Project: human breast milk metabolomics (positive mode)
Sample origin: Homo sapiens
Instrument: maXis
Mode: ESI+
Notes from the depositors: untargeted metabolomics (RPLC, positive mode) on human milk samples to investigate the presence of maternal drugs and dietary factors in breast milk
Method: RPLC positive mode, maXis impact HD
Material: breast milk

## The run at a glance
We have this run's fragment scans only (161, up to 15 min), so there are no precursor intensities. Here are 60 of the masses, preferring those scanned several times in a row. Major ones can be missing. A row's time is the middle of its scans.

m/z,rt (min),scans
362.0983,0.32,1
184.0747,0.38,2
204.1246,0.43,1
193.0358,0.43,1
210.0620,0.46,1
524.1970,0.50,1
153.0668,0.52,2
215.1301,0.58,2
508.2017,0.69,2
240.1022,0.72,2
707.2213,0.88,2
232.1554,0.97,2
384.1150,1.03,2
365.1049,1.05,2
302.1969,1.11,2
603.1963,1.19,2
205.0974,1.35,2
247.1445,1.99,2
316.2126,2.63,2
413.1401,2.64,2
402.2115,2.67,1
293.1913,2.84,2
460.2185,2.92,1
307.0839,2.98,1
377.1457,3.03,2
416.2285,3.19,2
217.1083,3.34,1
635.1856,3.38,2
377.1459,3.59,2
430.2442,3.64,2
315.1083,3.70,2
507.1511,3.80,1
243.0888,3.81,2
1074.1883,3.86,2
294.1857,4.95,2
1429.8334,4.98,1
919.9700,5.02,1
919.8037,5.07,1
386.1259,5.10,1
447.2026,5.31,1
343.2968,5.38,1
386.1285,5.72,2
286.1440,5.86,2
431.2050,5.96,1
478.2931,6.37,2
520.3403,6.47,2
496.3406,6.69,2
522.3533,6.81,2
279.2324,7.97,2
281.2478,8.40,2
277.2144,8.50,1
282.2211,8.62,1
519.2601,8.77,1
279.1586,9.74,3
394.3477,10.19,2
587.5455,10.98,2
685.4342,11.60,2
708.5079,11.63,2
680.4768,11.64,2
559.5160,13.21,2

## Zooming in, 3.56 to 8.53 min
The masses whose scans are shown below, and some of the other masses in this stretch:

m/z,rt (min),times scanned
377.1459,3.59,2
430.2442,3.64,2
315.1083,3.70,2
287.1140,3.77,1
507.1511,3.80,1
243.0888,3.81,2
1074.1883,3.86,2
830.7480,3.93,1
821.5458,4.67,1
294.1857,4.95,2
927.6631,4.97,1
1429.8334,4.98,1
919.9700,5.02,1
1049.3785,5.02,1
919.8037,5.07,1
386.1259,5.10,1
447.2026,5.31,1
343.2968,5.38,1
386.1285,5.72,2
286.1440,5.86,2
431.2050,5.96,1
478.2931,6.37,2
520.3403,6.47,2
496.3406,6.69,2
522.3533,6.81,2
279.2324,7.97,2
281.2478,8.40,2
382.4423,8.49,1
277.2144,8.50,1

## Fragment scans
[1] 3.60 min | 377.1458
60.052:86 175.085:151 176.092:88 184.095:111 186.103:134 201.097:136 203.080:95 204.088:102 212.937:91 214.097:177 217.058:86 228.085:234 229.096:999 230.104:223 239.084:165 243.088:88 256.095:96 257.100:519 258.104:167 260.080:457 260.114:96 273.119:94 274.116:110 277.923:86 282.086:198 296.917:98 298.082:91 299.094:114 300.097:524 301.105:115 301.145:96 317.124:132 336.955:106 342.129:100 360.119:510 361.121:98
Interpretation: [M+H]+ of C17H20N4O6; best candidate, uncertain: Riboflavin, Cc1cc2nc3c(=O)[nH]c(=O)nc-3n(CC(O)C(O)C(O)CO)c2cc1C. A better scan would help confirm this. Confidence 0.57.
Peaks:
- 176.092 C7H14NO4+
- 186.103 C11H12N3+
- 201.097 C7H13N4O3+
- 203.080 C11H11N2O2+
- 204.088 C8H14NO5+
- 214.097 C12H12N3O+
- 217.058 C6H9N4O5+
- 229.096 C13H13N2O2+
- 230.104 C10H16NO5+
- 239.084 C14H11N2O2+
- 257.100 C12H17O6+
- 260.114 C11H18NO6+
- 273.119 C10H17N4O5+
- 282.086 C15H12N3O3+
- 298.082 C15H12N3O4+
- 300.097 C15H14N3O4+ loss of C2H7NO2
- 317.124 C15H17N4O4+ loss of C2H4O2
- 360.119 C17H18N3O6+ loss of NH3
Candidates for C17H20N4O6 [M+H]+, with the chance of each:
- Riboflavin, Cc1cc2nc3c(=O)[nH]c(=O)nc-3n(CC(O)C(O)C(O)CO)c2cc1C: 0.57
- Cc1cc(CC(O)C(O)C(O)CO)c2nc3[nH]c(=O)[nH]c(=O)c3nc2c1C: 0.07
- not listed: 0.36

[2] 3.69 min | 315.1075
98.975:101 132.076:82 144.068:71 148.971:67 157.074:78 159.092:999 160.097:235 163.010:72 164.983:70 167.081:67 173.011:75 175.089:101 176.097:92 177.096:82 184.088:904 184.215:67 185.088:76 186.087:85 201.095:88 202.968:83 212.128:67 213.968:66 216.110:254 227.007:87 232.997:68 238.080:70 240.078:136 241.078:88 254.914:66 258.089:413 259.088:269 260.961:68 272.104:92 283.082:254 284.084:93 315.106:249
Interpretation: Tentative composition C15H15N4O4+. Confidence 0.70.
Peaks:
- 159.092 C10H11N2+
- 167.081 C8H11N2O2+
- 184.088 C11H10N3+
- 240.078 C13H10N3O2+ loss of C2H5NO2
- 258.089 C13H12N3O3+ loss of C2H3NO
- 272.104 C14H14N3O3+ loss of HNCO
- 283.082 C14H11N4O3+ loss of CH4O
Candidates for C15H14N4O4 [M+H]+, with the chance of each:
- COC(=O)Cn1c2nc(=O)[nH]c(=O)c-2nc2cc(C)c(C)cc21 (in silico): 0.11
- Cc1cc2nc3c(=O)n(CC(=O)O)c(=O)nc-3n(C)c2cc1C: 0.03
- not listed: 0.86

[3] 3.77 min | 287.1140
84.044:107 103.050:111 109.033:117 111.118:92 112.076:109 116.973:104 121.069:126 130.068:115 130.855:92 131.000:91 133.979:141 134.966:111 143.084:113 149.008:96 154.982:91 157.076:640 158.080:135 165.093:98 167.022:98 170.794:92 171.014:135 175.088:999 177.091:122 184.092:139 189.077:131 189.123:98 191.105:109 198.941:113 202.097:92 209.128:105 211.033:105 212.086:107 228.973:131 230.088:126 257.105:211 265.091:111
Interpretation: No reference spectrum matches. No confident formula. Mass differences fit CH2O to 257.105. Low-mass fragments fit 111.118 C8H15+.

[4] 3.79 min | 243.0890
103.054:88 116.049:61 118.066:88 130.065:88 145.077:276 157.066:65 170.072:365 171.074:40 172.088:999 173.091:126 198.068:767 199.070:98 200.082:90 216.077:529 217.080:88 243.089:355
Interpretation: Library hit: lumichrome; C12H10N4O2; [M+H]+; Cc1cc2nc3nc(O)nc(O)c3nc2cc1C.
Peaks:
- 103.054 C8H7+
- 118.066 C8H8N+
- 130.065 C9H8N+
- 145.077 C9H9N2+ loss of C3H2N2O2
- 170.072 C10H8N3+ loss of C2H3NO2
- 172.088 C10H10N3+ loss of C2HNO2
- 198.068 C11H8N3O+ loss of CH3NO
- 200.082 C11H10N3O+ loss of HNCO
- 216.077 C11H10N3O2+ loss of HCN
- 243.089 C12H11N4O2+ (precursor)

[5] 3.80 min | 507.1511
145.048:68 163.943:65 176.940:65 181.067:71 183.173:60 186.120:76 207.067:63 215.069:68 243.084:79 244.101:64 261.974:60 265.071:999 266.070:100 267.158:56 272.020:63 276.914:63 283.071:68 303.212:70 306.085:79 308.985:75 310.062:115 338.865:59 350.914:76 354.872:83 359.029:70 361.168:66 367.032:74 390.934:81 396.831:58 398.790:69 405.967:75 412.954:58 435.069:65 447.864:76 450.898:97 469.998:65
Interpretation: Elutes with scan 4, and together they fit one molecule, C12H10N4O2, as [M+H]+ there and [2M+Na]+ here. [2M+Na]+ of C12H10N4O2, probably lumichrome, Cc1cc2nc3[nH]c(=O)[nH]c(=O)c3nc2cc1C. Another ion of the same compound would help confirm this. Confidence 0.87.

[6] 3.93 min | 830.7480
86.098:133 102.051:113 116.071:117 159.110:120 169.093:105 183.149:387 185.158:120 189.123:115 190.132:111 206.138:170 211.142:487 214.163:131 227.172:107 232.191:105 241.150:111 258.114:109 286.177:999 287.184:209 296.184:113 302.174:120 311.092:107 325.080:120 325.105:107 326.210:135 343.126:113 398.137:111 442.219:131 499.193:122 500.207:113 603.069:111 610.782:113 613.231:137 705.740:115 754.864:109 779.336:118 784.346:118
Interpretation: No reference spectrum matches. No confident formula. Low-mass fragments fit 116.071 C5H10NO2+, 86.098 C5H12N+.

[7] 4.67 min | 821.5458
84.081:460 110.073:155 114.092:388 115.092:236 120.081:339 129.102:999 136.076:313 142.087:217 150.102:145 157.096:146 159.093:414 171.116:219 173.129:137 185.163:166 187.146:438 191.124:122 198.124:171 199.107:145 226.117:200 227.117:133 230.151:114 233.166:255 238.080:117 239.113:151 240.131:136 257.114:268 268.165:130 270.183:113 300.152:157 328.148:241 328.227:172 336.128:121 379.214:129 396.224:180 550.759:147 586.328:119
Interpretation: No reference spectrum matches. No confident formula. Low-mass fragments fit 120.081 C8H10N+, 84.081 C5H10N+. Possible markers: 120.081 (phenylalanine immonium), 84.081 (lysine or pipecolate immonium).

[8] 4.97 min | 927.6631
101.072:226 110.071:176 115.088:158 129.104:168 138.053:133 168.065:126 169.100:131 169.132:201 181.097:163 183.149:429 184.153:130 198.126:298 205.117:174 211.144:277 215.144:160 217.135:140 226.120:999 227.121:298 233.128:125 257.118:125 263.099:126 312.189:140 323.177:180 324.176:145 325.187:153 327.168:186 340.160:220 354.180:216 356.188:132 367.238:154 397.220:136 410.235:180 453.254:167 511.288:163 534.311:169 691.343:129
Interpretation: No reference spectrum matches. No confident formula. Low-mass fragments fit 129.104 C6H13N2O+, 115.088 C5H11N2O+, 101.072 C4H9N2O+.

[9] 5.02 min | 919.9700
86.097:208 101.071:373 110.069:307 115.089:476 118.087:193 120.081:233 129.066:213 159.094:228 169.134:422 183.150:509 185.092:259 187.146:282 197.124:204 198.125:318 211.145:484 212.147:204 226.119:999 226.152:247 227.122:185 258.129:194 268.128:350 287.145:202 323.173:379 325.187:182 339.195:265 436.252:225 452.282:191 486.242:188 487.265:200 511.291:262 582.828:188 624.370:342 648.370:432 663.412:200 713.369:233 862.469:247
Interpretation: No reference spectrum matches. No confident formula. Low-mass fragments fit 118.087 C5H12NO2+, 101.071 C4H9N2O+, 86.097 C5H12N+. Possible markers: 86.097 (leucine or isoleucine immonium).

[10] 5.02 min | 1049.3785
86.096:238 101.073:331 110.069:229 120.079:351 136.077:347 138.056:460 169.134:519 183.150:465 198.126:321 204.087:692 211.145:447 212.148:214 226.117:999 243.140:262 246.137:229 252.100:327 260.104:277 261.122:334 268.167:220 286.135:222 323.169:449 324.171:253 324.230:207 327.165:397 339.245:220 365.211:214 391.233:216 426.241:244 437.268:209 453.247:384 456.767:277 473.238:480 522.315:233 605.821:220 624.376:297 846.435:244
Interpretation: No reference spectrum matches. No confident formula. Low-mass fragments fit 101.073 C4H9N2O+, 86.096 C5H12N+. Possible markers: 86.096 (leucine or isoleucine immonium).

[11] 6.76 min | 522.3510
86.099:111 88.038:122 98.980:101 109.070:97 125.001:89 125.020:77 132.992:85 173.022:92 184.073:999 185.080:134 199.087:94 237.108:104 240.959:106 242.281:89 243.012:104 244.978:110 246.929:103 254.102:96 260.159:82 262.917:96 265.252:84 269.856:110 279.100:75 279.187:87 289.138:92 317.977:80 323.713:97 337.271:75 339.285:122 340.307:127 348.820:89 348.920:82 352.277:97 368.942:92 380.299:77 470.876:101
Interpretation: Composition C26H53NO7P+; not identified further. A better scan would help confirm this. Confidence 0.96.
Peaks:
- 125.001 C2H6O4P+
- 173.022 C3H10O6P+
- 184.073 C5H15NO4P+
- 185.080 C9H13O4+
- 265.252 C18H33O+

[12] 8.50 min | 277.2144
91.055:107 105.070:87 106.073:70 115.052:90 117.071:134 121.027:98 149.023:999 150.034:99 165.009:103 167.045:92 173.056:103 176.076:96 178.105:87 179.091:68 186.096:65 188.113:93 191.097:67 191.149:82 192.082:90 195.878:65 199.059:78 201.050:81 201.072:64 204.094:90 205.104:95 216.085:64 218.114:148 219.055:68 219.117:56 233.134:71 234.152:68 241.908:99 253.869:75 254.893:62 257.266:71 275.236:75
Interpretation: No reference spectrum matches. No confident formula. Low-mass fragments fit 117.071 C9H9+, 91.055 C7H7+.

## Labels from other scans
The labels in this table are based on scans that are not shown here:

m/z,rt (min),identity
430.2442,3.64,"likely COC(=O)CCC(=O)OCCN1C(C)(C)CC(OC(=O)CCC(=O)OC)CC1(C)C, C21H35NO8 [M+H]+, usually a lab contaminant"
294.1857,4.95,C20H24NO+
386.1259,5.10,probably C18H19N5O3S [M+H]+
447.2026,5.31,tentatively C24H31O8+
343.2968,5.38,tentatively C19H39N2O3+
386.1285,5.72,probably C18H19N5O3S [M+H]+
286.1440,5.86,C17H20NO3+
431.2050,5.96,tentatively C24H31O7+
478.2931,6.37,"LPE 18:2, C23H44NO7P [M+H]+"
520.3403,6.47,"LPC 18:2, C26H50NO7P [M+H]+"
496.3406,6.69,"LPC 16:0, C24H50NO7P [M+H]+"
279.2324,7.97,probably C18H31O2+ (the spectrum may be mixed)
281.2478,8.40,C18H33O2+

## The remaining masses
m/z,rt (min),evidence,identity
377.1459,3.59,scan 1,"tentatively Riboflavin, C17H20N4O6 [M+H]+"
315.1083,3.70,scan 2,tentatively C15H15N4O4+
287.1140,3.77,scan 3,no label
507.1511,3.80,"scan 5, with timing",probably [2M+Na]+ of the molecule that gives 243.0888 (putatively lumichrome)
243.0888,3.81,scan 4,"putatively lumichrome, C12H10N4O2 [M+H]+"
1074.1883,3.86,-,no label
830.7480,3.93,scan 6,no label
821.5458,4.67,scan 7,no label
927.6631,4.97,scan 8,no label
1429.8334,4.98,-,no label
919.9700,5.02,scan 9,no label
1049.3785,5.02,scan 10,no label
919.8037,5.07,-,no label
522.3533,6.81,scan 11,probably C26H53NO7P+
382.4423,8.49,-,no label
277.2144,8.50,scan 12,no label

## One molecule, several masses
- At 3.81 min, 2 masses probably come from one molecule, putatively lumichrome (C12H10N4O2): 243.0888 [M+H]+ and 507.1511 [2M+Na]+.